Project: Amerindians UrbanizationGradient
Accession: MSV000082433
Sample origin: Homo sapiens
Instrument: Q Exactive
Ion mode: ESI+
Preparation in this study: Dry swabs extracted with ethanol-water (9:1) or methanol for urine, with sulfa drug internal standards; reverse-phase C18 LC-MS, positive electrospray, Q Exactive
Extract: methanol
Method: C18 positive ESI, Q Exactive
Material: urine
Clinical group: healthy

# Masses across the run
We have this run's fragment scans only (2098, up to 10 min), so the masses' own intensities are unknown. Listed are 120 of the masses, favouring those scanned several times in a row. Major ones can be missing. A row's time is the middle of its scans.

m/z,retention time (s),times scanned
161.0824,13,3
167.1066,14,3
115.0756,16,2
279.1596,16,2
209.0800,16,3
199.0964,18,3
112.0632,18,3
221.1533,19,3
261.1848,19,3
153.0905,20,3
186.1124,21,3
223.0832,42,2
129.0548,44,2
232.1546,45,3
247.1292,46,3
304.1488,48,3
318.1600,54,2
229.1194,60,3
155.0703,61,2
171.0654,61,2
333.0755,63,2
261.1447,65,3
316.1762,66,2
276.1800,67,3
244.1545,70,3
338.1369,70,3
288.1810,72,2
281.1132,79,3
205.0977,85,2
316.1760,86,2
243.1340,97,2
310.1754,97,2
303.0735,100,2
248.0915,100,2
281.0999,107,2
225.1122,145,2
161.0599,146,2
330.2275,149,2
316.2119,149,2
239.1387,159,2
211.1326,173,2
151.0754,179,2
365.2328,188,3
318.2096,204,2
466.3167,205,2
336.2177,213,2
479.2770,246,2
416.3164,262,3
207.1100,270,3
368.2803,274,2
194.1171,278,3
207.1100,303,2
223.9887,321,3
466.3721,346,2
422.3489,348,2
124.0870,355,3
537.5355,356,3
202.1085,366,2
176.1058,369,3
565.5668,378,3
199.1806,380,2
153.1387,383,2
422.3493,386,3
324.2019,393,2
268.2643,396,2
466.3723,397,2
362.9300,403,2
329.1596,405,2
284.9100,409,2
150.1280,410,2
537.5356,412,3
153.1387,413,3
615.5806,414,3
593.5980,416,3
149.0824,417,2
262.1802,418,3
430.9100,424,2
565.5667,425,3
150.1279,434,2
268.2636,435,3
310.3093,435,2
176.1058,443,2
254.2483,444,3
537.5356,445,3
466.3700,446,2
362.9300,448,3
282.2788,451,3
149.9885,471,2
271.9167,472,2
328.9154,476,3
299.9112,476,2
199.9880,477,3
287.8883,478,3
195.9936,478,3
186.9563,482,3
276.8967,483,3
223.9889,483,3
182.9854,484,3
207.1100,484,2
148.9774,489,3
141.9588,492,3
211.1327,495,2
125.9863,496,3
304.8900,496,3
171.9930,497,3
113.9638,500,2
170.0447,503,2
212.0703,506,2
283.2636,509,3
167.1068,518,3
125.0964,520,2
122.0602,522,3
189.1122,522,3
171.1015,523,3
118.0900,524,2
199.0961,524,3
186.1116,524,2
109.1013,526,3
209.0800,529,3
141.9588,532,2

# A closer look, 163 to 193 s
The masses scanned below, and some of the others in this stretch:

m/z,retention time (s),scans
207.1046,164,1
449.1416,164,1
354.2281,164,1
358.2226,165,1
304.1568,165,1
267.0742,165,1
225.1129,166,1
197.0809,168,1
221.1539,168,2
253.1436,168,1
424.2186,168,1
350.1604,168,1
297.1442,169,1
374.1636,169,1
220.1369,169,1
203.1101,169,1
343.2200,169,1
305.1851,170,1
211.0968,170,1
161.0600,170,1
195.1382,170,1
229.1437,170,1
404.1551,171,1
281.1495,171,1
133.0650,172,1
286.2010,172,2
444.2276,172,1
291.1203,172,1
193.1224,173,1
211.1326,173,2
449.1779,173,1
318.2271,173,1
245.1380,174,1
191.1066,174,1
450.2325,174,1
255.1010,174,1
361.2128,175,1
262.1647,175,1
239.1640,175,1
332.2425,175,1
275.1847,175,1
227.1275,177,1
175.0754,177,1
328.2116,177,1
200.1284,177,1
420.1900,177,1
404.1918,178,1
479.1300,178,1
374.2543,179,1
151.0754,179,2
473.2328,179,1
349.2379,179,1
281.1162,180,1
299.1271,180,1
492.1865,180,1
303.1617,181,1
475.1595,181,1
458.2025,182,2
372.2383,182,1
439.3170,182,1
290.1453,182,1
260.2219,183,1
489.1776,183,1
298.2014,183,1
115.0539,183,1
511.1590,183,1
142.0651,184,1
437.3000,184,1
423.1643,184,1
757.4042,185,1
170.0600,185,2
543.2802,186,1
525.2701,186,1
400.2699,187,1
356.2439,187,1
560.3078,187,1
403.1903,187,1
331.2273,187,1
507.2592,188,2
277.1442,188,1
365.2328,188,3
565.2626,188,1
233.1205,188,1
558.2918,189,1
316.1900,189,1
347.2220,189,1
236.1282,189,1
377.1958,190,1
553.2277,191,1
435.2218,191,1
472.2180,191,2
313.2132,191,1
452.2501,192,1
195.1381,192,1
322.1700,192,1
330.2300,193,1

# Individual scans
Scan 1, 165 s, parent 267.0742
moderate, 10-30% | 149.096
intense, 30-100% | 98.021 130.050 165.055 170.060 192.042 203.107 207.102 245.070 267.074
C13H12N2NaO3+; most likely C13H12N2O3 as [M+Na]+. No structure assigned.
Assigned peaks: 267.074 precursor; 192.042 C11H7NNaO+ (C2H5NO2 lost); 170.060 C11H8NO+ (C2H4NNaO2 lost); 165.055 C9H9O3+; 130.050 C5H8NO3+; 98.021 C2H5NNaO2+
Ranked candidates for C13H12N2O3 [M+Na]+: Indolyl-3-acryloylglycine, O=C(O)CNC(=O)C=Cc1c[nH]c2ccccc12 (18%); 2-[3-(1H-indol-2-yl)prop-2-enoylamino]acetic acid, O=C(O)CNC(=O)C=Cc1cc2ccccc2[nH]1 (18%); other (64%)

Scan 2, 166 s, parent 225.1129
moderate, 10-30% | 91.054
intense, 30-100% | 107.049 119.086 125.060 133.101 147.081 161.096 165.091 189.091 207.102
The ion is C12H17O4+.
Assigned peaks: 207.102 C12H15O3+ (H2O lost); 189.091 C12H13O2+ (2 H2O lost); 165.091 C10H13O2+ (C2H4O2 lost); 161.096 C11H13O+ (CH2O2 + H2O lost); 147.081 C10H11O+ (C2H6O3 lost); 133.101 C10H13+ (C2H4O4 lost); 125.060 C7H9O2+; 119.086 C9H11+; 107.049 C7H7O+; 91.054 C7H7+

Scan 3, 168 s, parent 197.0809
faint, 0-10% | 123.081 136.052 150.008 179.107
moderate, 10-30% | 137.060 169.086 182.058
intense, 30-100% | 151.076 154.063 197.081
C10H13O4+; most likely C10H12O4 as [M+H]+. No structure assigned.
Assigned peaks: 197.081 precursor; 182.058 C9H10O4+•; 169.086 C9H13O3+ (CO lost); 154.063 C8H10O3+•; 151.076 C9H11O2+ (CH2O2 lost); 137.060 C8H9O2+ (C2H4O2 lost); 136.052 C8H8O2+•; 123.081 C8H11O+ (C2H2O3 lost)
Ranked candidates for C10H12O4 [M+H]+: 2,6-dimethoxy-3,5-dimethylcyclohexa-2,5-diene-1,4-dione, COC1=C(C)C(=O)C(C)=C(OC)C1=O (7%); Aurantiogliocladin, COC1=C(OC)C(=O)C(C)=C(C)C1=O (5%); 4,5-dimethoxy-3,6-dimethylcyclohexa-3,5-diene-1,2-dione, COC1=C(C)C(=O)C(=O)C(C)=C1OC (4%); other (84%)

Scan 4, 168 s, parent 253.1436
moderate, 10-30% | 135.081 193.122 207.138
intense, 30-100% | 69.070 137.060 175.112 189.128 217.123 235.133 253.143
The ion is C14H21O4+.
Assigned peaks: 253.143 precursor; 235.133 C14H19O3+ (H2O lost); 217.123 C14H17O2+ (2 H2O lost); 207.138 C13H19O2+ (CH2O2 lost); 193.122 C12H17O2+ (C2H4O2 lost); 189.128 C13H17O+ (CH2O2 + H2O lost); 175.112 C12H15O+ (C2H6O3 lost); 137.060 C8H9O2+; 135.081 C9H11O+; 69.070 C5H9+

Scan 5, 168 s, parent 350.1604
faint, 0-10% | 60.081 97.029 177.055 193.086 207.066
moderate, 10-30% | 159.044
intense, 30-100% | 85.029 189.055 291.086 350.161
The ion is C18H24NO6+.
Assigned peaks: 350.161 precursor; 291.086 C15H15O6+ (C3H9N lost); 207.066 C11H11O4+; 189.055 C11H9O3+; 177.055 C10H9O3+; 159.044 C10H7O2+; 97.029 C5H5O2+; 85.029 C4H5O2+; 60.081 C3H10N+

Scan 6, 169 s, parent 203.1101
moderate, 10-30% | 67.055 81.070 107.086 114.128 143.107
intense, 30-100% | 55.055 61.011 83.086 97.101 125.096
The ion is C10H19O2S+.
Assigned peaks: 143.107 C8H15O2+ (C2H4S lost); 125.096 C8H13O+ (C2H6OS lost); 107.086 C8H11+; 97.101 C7H13+; 83.086 C6H11+; 81.070 C6H9+; 67.055 C5H7+; 61.011 C2H5S+; 55.055 C4H7+

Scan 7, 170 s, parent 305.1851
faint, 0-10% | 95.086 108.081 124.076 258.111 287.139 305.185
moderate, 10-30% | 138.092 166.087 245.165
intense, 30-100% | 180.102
The ion is C17H25N2O3+.
Assigned peaks: 305.185 precursor; 245.165 C15H21N2O+ (C2H4O2 lost); 180.102 C10H14NO2+; 166.087 C9H12NO2+; 138.092 C8H12NO+; 124.076 C7H10NO+; 108.081 C7H10N+; 95.086 C7H11+

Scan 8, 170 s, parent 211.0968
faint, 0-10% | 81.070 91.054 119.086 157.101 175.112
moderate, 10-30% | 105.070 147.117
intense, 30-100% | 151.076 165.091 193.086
The ion is C11H15O4+.
Assigned peaks: 193.086 C11H13O3+ (H2O lost); 165.091 C10H13O2+ (CH2O2 lost); 151.076 C9H11O2+ (C2H4O2 lost); 119.086 C9H11+ (C2H4O4 lost); 105.070 C8H9+; 91.054 C7H7+; 81.070 C6H9+

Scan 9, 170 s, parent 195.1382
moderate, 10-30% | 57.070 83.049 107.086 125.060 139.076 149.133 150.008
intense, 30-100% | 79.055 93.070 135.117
The ion is C12H19O2+.
Assigned peaks: 149.133 C11H17+ (CH2O2 lost); 139.076 C8H11O2+ (C4H8 lost); 135.117 C10H15+ (C2H4O2 lost); 125.060 C7H9O2+ (C5H10 lost); 107.086 C8H11+ (C4H8O2 lost); 93.070 C7H9+; 83.049 C5H7O+; 79.055 C6H7+; 57.070 C4H9+

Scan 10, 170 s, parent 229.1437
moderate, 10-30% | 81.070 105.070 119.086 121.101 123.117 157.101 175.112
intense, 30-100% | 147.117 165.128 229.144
FA 12:2;O2, C12H20O4, [M+H]+ (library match). Only the carbons, unsaturation and extra oxygens of the chain are known.
Assigned peaks: 229.144 precursor; 175.112 C12H15O+ (3 H2O lost); 165.128 C11H17O+ (CH2O2 + H2O lost); 157.101 C12H13+; 147.117 C11H15+; 123.117 C9H15+; 121.101 C9H13+; 119.086 C9H11+; 105.070 C8H9+; 81.070 C6H9+

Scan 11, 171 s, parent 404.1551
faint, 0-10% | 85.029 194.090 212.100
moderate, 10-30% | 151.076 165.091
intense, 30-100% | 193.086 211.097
The ion is C17H26NO10+.
Assigned peaks: 211.097 C11H15O4+; 193.086 C11H13O3+; 165.091 C10H13O2+; 151.076 C9H11O2+

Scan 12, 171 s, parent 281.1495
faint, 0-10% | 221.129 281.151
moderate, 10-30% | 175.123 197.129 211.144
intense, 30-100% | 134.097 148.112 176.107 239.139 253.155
C14H21N2O4+; most likely C14H20N2O4 as [M+H]+. No structure assigned. Class: Carboxylic acids and derivatives.
Assigned peaks: 281.151 precursor; 253.155 C13H21N2O3+ (CO lost); 239.139 C12H19N2O3+ (C2H2O lost); 221.129 C12H17N2O2+ (C2H4O2 lost); 211.144 C11H19N2O2+ (C3H2O2 lost); 197.129 C10H17N2O2+ (C4H4O2 lost); 176.107 C11H14NO+; 175.123 C11H15N2+; 148.112 C10H14N+; 134.097 C9H12N+
Ranked candidates for C14H20N2O4 [M+H]+: CC(=O)NC(CCCCn1c(C)ccc1C=O)C(=O)O (in silico) (14%); CC(=O)NC1C=CC(CCC(NC(C)=O)C(=O)O)C=C1 (9%); CC(=O)NC(CCCCn1cccc1C(C)=O)C(=O)O (in silico) (4%); other (73%)

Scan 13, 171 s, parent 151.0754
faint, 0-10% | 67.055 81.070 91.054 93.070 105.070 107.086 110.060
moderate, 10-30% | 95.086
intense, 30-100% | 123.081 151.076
The ion is C9H11O2+. May be an in-source fragment.
Assigned peaks: 151.076 precursor; 123.081 C8H11O+ (CO lost); 107.086 C8H11+ (CO2 lost); 105.070 C8H9+ (CH2O2 lost); 95.086 C7H11+ (C2O2 lost); 93.070 C7H9+ (C2H2O2 lost); 91.054 C7H7+ (C2H4O2 lost); 81.070 C6H9+ (C3H2O2 lost); 67.055 C5H7+ (C4H4O2 lost)

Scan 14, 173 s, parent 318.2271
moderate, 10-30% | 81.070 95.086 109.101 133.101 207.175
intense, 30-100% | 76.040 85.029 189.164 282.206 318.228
acylcarnitine; CAR 9:0;O; C16H31NO5; [M+H]+. The places of the oxygens and of any double bond are not determined.
Assigned peaks: 318.228 precursor; 282.206 C16H28NO3+ (2 H2O lost); 207.175 C14H23O+; 189.164 C14H21+; 133.101 C10H13+; 109.101 C8H13+; 95.086 C7H11+; 85.029 C4H5O2+; 81.070 C6H9+; 76.040 C2H6NO2+

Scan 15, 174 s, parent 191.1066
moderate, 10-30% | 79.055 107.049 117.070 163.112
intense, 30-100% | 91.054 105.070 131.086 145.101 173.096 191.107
The ion is C12H15O2+. May be an in-source fragment.
Assigned peaks: 191.107 precursor; 173.096 C12H13O+ (H2O lost); 163.112 C11H15O+ (CO lost); 145.101 C11H13+ (CH2O2 lost); 131.086 C10H11+ (C2H4O2 lost); 117.070 C9H9+ (C3H6O2 lost); 107.049 C7H7O+ (C5H8O lost); 105.070 C8H9+ (C4H6O2 lost); 91.054 C7H7+; 79.055 C6H7+

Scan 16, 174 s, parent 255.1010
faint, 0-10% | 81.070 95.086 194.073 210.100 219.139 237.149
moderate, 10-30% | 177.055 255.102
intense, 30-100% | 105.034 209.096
The ion is C16H15O3+. Class: Benzene and substituted derivatives. May be an in-source fragment.
Assigned peaks: 255.102 precursor; 209.096 C15H13O+ (CH2O2 lost); 177.055 C10H9O3+ (C6H6 lost); 105.034 C7H5O+; 81.070 C6H9+

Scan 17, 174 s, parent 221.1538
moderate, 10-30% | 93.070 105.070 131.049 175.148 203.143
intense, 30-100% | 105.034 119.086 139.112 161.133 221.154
The ion is C14H21O2+.
Assigned peaks: 221.154 precursor; 203.143 C14H19O+ (H2O lost); 175.148 C13H19+ (CH2O2 lost); 161.133 C12H17+ (C2H4O2 lost); 139.112 C9H15O+ (C5H6O lost); 119.086 C9H11+; 105.070 C8H9+; 105.034 C7H5O+; 93.070 C7H9+

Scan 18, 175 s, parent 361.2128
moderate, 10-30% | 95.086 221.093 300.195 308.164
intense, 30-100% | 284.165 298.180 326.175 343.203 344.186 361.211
C20H29N2O4+; most likely C20H28N2O4 as [M+H]+. No structure assigned.
Assigned peaks: 361.211 precursor; 344.186 C20H26NO4+ (NH3 lost); 343.203 C20H27N2O3+ (H2O lost); 326.175 C20H24NO3+ (H2O + NH3 lost); 308.164 C20H22NO2+ (2 H2O + NH3 lost); 300.195 C19H26NO2+ (CH3NO2 lost); 298.180 C19H24NO2+ (CH5NO2 lost); 284.165 C18H22NO2+ (C2H7NO2 lost); 221.093 C11H13N2O3+; 95.086 C7H11+

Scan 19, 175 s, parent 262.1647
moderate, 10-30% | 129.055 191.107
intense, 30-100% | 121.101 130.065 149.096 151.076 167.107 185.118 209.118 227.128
The ion is C12H24NO5+.
Assigned peaks: 227.128 C12H19O4+ (H2O + NH3 lost); 209.118 C12H17O3+ (2 H2O + NH3 lost); 191.107 C12H15O2+; 185.118 C10H17O3+ (C2H7NO2 lost); 167.107 C10H15O2+; 151.076 C9H11O2+; 149.096 C10H13O+; 129.055 C6H9O3+; 121.101 C9H13+

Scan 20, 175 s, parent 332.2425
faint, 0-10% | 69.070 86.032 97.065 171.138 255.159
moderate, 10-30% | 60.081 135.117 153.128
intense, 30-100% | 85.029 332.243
CAR 10:0;O, C17H33NO5, [M+H]+; acylcarnitine by its class-specific fragments.
Assigned peaks: 332.243 precursor; 255.159 C14H23O4+; 171.138 C10H19O2+; 153.128 C10H17O+; 135.117 C10H15+; 85.029 C4H5O2+; 60.081 C3H10N+

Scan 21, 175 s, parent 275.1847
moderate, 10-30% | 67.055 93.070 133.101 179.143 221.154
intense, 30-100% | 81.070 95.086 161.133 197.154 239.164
C14H27O5+; most likely C14H26O5 as [M+H]+. No structure assigned.
Assigned peaks: 239.164 C14H23O3+ (2 H2O lost); 221.154 C14H21O2+ (3 H2O lost); 197.154 C12H21O2+ (C2H6O3 lost); 179.143 C12H19O+; 161.133 C12H17+; 133.101 C10H13+; 95.086 C7H11+; 93.070 C7H9+; 81.070 C6H9+; 67.055 C5H7+

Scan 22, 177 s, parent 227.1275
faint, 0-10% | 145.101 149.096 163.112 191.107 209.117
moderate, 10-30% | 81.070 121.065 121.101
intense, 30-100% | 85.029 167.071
The ion is C12H19O4+.
Assigned peaks: 209.117 C12H17O3+ (H2O lost); 191.107 C12H15O2+ (2 H2O lost); 167.071 C9H11O3+ (C3H8O lost); 163.112 C11H15O+ (CH2O2 + H2O lost); 149.096 C10H13O+ (C2H6O3 lost); 145.101 C11H13+; 121.101 C9H13+; 121.065 C8H9O+; 85.029 C4H5O2+; 81.070 C6H9+

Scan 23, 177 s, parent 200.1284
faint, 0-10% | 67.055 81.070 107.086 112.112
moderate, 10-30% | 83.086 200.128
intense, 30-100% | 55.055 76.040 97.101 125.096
Level 3: related to the [M+H-H2O]+ ion of 3-hydroxynonanoyl glycine, CCCCCCC(O)CC(=O)NCC(=O)O, with -CH2 (-14.0157 Da). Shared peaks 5, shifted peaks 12. That gives C10H18NO3+. The link is tentative.
Assigned peaks: 200.128 precursor; 125.096 C8H13O+ (C2H5NO2 lost); 107.086 C8H11+ (C2H7NO3 lost); 97.101 C7H13+; 83.086 C6H11+; 81.070 C6H9+; 76.040 C2H6NO2+; 67.055 C5H7+; 55.055 C4H7+

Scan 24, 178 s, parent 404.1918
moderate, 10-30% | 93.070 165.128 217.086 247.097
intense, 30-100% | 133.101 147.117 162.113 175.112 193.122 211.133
The ion is C18H30NO9+.
Assigned peaks: 217.086 C13H13O3+; 211.133 C12H19O3+; 193.122 C12H17O2+; 175.112 C12H15O+; 165.128 C11H17O+; 162.113 C7H16NO3+; 147.117 C11H15+; 133.101 C10H13+; 93.070 C7H9+

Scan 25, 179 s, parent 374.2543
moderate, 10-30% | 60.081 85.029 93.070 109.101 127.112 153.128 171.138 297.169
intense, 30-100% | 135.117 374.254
CAR 12:1;O2, C19H35NO6, [M+H]+; acylcarnitine by its class-specific fragments.
Assigned peaks: 374.254 precursor; 297.169 C16H25O5+; 171.138 C10H19O2+; 153.128 C10H17O+; 135.117 C10H15+; 127.112 C8H15O+; 109.101 C8H13+; 93.070 C7H9+; 85.029 C4H5O2+; 60.081 C3H10N+

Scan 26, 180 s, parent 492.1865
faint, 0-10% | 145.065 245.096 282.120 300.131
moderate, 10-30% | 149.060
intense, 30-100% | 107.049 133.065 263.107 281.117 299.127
Tentatively Enterolactone 3''-glucuronide, O=C1OCC(Cc2cccc(OC3OC(C(=O)O)C(O)C(O)C3O)c2)C1Cc1cccc(O)c1 or a related isomer (C24H26O10, [M+NH4]+).
Assigned peaks: 299.127 C18H19O4+; 281.117 C18H17O3+; 263.107 C18H15O2+; 245.096 C18H13O+; 149.060 C9H9O2+; 145.065 C10H9O+; 133.065 C9H9O+; 107.049 C7H7O+
Ranked candidates for C24H26O10 [M+NH4]+: Enterolactone 3''-glucuronide, O=C1OCC(Cc2cccc(OC3OC(C(=O)O)C(O)C(O)C3O)c2)C1Cc1cccc(O)c1 (26%); Enterolactone 3'-glucuronide, O=C1OCC(Cc2cccc(O)c2)C1Cc1cccc(OC2OC(C(=O)O)C(O)C(O)C2O)c1 (24%); other (50%)

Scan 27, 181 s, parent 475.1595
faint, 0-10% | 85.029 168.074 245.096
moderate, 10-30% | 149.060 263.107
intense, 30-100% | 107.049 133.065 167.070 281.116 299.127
Elutes with scan 26, and the two masses fit one molecule, C24H26O10, as [M+NH4]+ there and [M+H]+ here. That would make the ion C24H27O10+.
Assigned peaks: 299.127 C18H19O4+; 281.116 C18H17O3+; 263.107 C18H15O2+; 245.096 C18H13O+; 167.070 C9H11O3+; 149.060 C9H9O2+; 133.065 C9H9O+; 107.049 C7H7O+; 85.029 C4H5O2+
Ranked candidates for C24H26O10 [M+H]+: Enterolactone 3''-glucuronide, O=C1OCC(Cc2cccc(OC3OC(C(=O)O)C(O)C(O)C3O)c2)C1Cc1cccc(O)c1 (36%); Enterolactone 3'-glucuronide, O=C1OCC(Cc2cccc(O)c2)C1Cc1cccc(OC2OC(C(=O)O)C(O)C(O)C2O)c1 (32%); other (32%)

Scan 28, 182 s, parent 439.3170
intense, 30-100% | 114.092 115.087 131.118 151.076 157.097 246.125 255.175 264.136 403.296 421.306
C24H43N2O5+; most likely C24H42N2O5 as [M+H]+. No structure assigned.
Assigned peaks: 421.306 C24H41N2O4+ (H2O lost); 403.296 C24H39N2O3+ (2 H2O lost); 264.136 C15H20O4+•; 157.097 C7H13N2O2+; 151.076 C9H11O2+; 131.118 C6H15N2O+; 115.087 C5H11N2O+; 114.092 C6H12NO+

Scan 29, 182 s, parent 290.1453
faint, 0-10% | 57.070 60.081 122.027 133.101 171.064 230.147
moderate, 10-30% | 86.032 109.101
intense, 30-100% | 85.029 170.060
Small ions: 85.029 C4H5O2+. Often a marker: 85.029 (the acylcarnitine marker); isomers are possible.

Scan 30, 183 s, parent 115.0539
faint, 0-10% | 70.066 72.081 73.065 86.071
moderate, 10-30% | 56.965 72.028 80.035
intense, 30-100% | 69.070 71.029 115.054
Tentative composition C9H7+. This ion alone may not settle the call.

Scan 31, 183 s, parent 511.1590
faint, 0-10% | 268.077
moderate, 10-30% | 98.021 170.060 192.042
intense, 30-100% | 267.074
Tentative composition C26H24N4NaO6+.
Assigned peaks: 192.042 C11H7NNaO+; 170.060 C11H8NO+; 98.021 C2H5NNaO2+

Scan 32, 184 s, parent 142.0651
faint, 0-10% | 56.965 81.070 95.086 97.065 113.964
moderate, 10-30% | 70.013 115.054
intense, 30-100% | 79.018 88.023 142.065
The ion is C10H8N+. May be an in-source fragment. Much of the strong signal is not assigned to this ion.

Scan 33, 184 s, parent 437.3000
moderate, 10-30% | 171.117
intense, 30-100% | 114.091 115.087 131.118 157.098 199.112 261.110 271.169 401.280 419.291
C24H41N2O5+; most likely C24H40N2O5 as [M+H]+. No structure assigned.
Assigned peaks: 419.291 C24H39N2O4+ (H2O lost); 401.280 C24H37N2O3+ (2 H2O lost); 199.112 C14H15O+; 171.117 C13H15+; 157.098 C7H13N2O2+; 131.118 C6H15N2O+; 115.087 C5H11N2O+; 114.091 C6H12NO+

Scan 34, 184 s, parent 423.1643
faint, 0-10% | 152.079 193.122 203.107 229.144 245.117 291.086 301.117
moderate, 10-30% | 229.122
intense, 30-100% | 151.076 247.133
Tentative composition C21H27O9+.
Assigned peaks: 291.086 C15H15O6+; 247.133 C15H19O3+; 245.117 C15H17O3+; 229.144 C12H21O4+; 229.122 C15H17O2+; 203.107 C13H15O2+; 193.122 C12H17O2+; 151.076 C9H11O2+
Ranked candidates for C21H28O10 [M+H-H2O]+: gamma-CEHC glucuronide, Cc1c(OC2OC(C(=O)O)C(O)C(O)C2O)cc2c(c1C)OC(C)(CCC(=O)O)CC2 (28%); other (72%)

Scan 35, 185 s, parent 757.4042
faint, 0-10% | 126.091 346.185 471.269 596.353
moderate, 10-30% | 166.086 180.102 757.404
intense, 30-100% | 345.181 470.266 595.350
Tentative composition C39H57N4O11+.
Assigned peaks: 757.404 precursor; 595.350 C33H47N4O6+; 470.266 C26H36N3O5+; 345.181 C19H25N2O4+; 180.102 C10H14NO2+; 166.086 C9H12NO2+; 126.091 C7H12NO+

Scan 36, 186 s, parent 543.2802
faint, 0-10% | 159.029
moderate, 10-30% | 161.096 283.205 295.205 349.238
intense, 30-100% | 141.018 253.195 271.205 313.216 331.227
C27H43O11+; most likely C27H42O11 as [M+H]+. No structure assigned.
Assigned peaks: 349.238 C21H33O4+; 331.227 C21H31O3+; 313.216 C21H29O2+; 295.205 C21H27O+; 283.205 C20H27O+; 271.205 C19H27O+; 253.195 C19H25+; 161.096 C11H13O+; 159.029 C6H7O5+; 141.018 C6H5O4+
Ranked candidates for C27H42O11 [M+H]+: CC12CCC(OC3OC(C(=O)O)C(O)C(O)C3O)CC1CCC1C2C(=O)CC2(C)C1CCC2(O)C(O)CO (23%); Cortolone-3-glucuronide, CC12CC(OC3OC(C(=O)O)C(O)C(O)C3O)CCC1CCC1C2C(=O)CC2(C)C1CCC2(O)C(O)CO (13%); CC12CCC(O)CC1CCC1C2C(O)CC2(C)C1CCC2(O)C(=O)COC1OC(C(=O)O)C(O)C(O)C1O (5%); other (59%)

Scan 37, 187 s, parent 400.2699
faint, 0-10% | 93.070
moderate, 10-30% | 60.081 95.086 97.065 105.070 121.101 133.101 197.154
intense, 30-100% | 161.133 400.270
Tentatively the lipid CAR 14:2;O2 (C21H37NO6, [M+H]+).
Assigned peaks: 400.270 precursor; 197.154 C12H21O2+; 161.133 C12H17+; 133.101 C10H13+; 121.101 C9H13+; 105.070 C8H9+; 97.065 C6H9O+; 95.086 C7H11+; 93.070 C7H9+; 60.081 C3H10N+

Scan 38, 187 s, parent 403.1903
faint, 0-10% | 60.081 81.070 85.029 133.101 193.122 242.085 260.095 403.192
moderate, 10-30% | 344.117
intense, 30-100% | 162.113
Tentative composition C24H28NaO4+. This ion alone may not settle the call. Much of the strong signal is not assigned to this ion.

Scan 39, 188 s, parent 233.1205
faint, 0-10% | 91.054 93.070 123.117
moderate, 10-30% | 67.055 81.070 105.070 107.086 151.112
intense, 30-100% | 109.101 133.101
Formula only (level 4): ion C11H21O3S+; adduct uncertain.
Assigned peaks: 151.112 C10H15O+; 133.101 C10H13+; 123.117 C9H15+; 109.101 C8H13+; 107.086 C8H11+; 105.070 C8H9+; 93.070 C7H9+; 91.054 C7H7+; 81.070 C6H9+; 67.055 C5H7+

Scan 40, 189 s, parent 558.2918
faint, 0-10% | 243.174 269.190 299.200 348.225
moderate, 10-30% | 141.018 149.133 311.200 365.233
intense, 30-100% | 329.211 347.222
Tentatively CC12CCC(OC3OC(C(=O)O)C(O)C(O)C3O)CC1CCC1C2C(=O)CC2(C)C1CCC2(O)C(=O)CO or a related isomer (C27H40O11, [M+NH4]+).
Assigned peaks: 365.233 C21H33O5+; 347.222 C21H31O4+; 329.211 C21H29O3+; 299.200 C20H27O2+; 269.190 C19H25O+; 243.174 C17H23O+; 149.133 C11H17+; 141.018 C6H5O4+
Ranked candidates for C27H40O11 [M+NH4]+: CC12CCC(OC3OC(C(=O)O)C(O)C(O)C3O)CC1CCC1C2C(=O)CC2(C)C1CCC2(O)C(=O)CO (27%); CC12CCC(O)CC1CCC1C2C(=O)CC2(C)C1CCC2(O)C(=O)COC1OC(C(=O)O)C(O)C(O)C1O (8%); Tetrahydroaldosterone-3-glucuronide, CC12CCC(OC3OC(C(=O)O)C(O)C(O)C3O)CC1CCC1C2C2CC3(C(O)O2)C(C(=O)CO)CCC13 (5%); other (60%)

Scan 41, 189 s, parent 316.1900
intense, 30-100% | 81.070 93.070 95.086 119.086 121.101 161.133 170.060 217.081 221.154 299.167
Tentative composition C19H26NO3+.
Assigned peaks: 221.154 C14H21O2+ (C5H5NO lost); 170.060 C11H8NO+; 161.133 C12H17+; 121.101 C9H13+; 119.086 C9H11+; 95.086 C7H11+; 93.070 C7H9+; 81.070 C6H9+

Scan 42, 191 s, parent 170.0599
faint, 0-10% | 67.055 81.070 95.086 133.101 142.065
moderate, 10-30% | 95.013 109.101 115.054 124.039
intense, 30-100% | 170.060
The ion is C11H8NO+. A better scan would help confirm this.

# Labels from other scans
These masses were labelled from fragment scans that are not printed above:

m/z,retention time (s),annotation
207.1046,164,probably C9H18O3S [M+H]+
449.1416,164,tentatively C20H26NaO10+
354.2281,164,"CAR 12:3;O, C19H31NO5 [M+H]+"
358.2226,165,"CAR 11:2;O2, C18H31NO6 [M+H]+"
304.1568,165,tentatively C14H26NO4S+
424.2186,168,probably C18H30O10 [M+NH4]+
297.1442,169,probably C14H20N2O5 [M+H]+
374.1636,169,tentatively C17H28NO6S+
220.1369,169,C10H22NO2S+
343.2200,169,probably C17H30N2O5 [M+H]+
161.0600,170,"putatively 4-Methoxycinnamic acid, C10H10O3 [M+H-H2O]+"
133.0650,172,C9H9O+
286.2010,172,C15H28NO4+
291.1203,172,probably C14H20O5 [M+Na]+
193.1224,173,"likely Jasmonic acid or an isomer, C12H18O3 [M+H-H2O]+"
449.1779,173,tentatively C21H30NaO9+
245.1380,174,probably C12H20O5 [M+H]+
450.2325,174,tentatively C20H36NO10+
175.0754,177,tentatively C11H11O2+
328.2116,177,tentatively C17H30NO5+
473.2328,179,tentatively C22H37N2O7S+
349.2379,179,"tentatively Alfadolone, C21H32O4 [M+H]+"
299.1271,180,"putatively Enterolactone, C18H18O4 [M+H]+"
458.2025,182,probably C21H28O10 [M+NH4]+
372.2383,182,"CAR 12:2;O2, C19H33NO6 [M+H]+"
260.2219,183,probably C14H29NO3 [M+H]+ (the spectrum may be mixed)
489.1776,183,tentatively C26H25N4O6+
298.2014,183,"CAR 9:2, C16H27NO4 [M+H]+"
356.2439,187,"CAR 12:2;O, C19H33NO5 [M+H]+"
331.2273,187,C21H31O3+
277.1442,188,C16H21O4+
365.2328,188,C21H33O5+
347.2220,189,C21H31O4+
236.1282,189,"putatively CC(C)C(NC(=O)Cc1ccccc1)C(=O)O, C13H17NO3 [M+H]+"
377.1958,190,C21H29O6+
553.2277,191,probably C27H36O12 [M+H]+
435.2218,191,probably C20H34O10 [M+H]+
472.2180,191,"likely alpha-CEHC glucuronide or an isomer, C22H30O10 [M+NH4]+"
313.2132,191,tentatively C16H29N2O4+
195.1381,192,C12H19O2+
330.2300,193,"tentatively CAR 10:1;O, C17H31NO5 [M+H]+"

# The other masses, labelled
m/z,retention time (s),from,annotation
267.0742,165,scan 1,probably C13H12N2O3 [M+Na]+
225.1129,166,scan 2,C12H17O4+
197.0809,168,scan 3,probably C10H12O4 [M+H]+
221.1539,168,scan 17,C14H21O2+
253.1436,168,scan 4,C14H21O4+
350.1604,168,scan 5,C18H24NO6+
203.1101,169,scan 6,C10H19O2S+
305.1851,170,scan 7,C17H25N2O3+
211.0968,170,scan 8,C11H15O4+
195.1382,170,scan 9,C12H19O2+
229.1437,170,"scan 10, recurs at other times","putatively FA 12:2;O2, C12H20O4 [M+H]+ (perhaps background, or a peak's tail)"
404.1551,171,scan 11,C17H26NO10+
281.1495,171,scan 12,probably C14H20N2O4 [M+H]+
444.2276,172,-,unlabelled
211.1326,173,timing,probably [M+H]+ of the molecule that gives 193.1224 (likely Jasmonic acid or an isomer)
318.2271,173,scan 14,"CAR 9:0;O, C16H31NO5 [M+H]+"
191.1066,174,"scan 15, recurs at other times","C12H15O2+ (perhaps background, or a peak's tail)"
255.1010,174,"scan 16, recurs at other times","C16H15O3+ (perhaps background, or a peak's tail)"
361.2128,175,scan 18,probably C20H28N2O4 [M+H]+
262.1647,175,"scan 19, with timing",probably [M+NH4]+ of the molecule that gives 245.1380 (C12H20O5)
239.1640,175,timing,probably [M+H-2H2O]+ of the molecule that gives 275.1847 (C14H26O5)
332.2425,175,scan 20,"CAR 10:0;O, C17H33NO5 [M+H]+"
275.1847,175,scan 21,probably C14H26O5 [M+H]+
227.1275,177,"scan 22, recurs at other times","C12H19O4+ (perhaps background, or a peak's tail)"
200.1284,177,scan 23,C10H18NO3+
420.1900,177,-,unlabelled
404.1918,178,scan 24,C18H30NO9+
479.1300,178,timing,probably [M+K]+ of the molecule that gives 458.2025 (C21H28O10)
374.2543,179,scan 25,"CAR 12:1;O2, C19H35NO6 [M+H]+"
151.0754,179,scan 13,C9H11O2+
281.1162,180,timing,probably [M+H-H2O]+ of the molecule that gives 299.1271 (putatively Enterolactone)
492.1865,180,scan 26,"tentatively Enterolactone 3''-glucuronide or an isomer, C24H26O10 [M+NH4]+"
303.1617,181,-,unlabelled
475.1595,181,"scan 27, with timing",probably [M+H]+ of the molecule that gives 492.1865 (tentatively Enterolactone 3''-glucuronide or an isomer)
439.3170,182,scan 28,probably C24H42N2O5 [M+H]+
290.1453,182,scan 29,unlabelled
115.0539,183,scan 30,tentatively C9H7+
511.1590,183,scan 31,tentatively C26H24N4NaO6+
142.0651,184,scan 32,probably C10H8N+ (the spectrum may be mixed)
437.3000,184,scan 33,probably C24H40N2O5 [M+H]+
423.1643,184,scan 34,tentatively C21H27O9+
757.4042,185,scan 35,tentatively C39H57N4O11+
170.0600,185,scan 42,probably C11H8NO+
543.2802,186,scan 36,probably C27H42O11 [M+H]+
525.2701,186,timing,probably [M+H-H2O]+ of the molecule that gives 543.2802 (C27H42O11)
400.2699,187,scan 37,"tentatively CAR 14:2;O2, C21H37NO6 [M+H]+"
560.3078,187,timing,probably [M+NH4]+ of the molecule that gives 543.2802 (C27H42O11)
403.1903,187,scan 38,tentatively C24H28NaO4+ (the spectrum may be mixed)
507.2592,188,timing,probably [M+H-2H2O]+ of the molecule that gives 543.2802 (C27H42O11)
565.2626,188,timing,probably [M+Na]+ of the molecule that gives 543.2802 (C27H42O11)
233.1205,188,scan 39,C11H21O3S+
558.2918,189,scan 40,"tentatively CC12CCC(OC3OC(C(=O)O)C(O)C(O)C3O)CC1CCC1C2C(=O)CC2(C)C1CCC2(O)C(=O)CO or an isomer, C27H40O11 [M+NH4]+"
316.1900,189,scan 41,tentatively C19H26NO3+
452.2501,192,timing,probably [M+NH4]+ of the molecule that gives 435.2218 (C20H34O10)
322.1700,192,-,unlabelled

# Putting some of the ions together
- At 173 s, 2 masses probably come from one molecule, likely Jasmonic acid or an isomer (C12H18O3): 193.1224 [M+H-H2O]+ and 211.1326 [M+H]+.
- At 174 s, 2 masses probably come from one molecule, C12H20O5: 245.1380 [M+H]+ and 262.1647 [M+NH4]+.
- At 175 s, 2 masses probably come from one molecule, C14H26O5: 275.1847 [M+H]+ and 239.1640 [M+H-2H2O]+.
- At 180 s, 2 masses probably come from one molecule, putatively Enterolactone (C18H18O4): 299.1271 [M+H]+ and 281.1162 [M+H-H2O]+.
- At 180 s, 2 masses probably come from one molecule, tentatively Enterolactone 3''-glucuronide or an isomer (C24H26O10): 492.1865 [M+NH4]+ and 475.1595 [M+H]+.
- At 182 s, 2 masses probably come from one molecule, C21H28O10: 458.2025 [M+NH4]+ and 479.1300 [M+K]+.
- At 186 s, 5 masses probably come from one molecule, C27H42O11: 543.2802 [M+H]+, 565.2626 [M+Na]+, 560.3078 [M+NH4]+, 525.2701 [M+H-H2O]+ and 507.2592 [M+H-2H2O]+.
- At 191 s, 2 masses probably come from one molecule, C20H34O10: 435.2218 [M+H]+ and 452.2501 [M+NH4]+.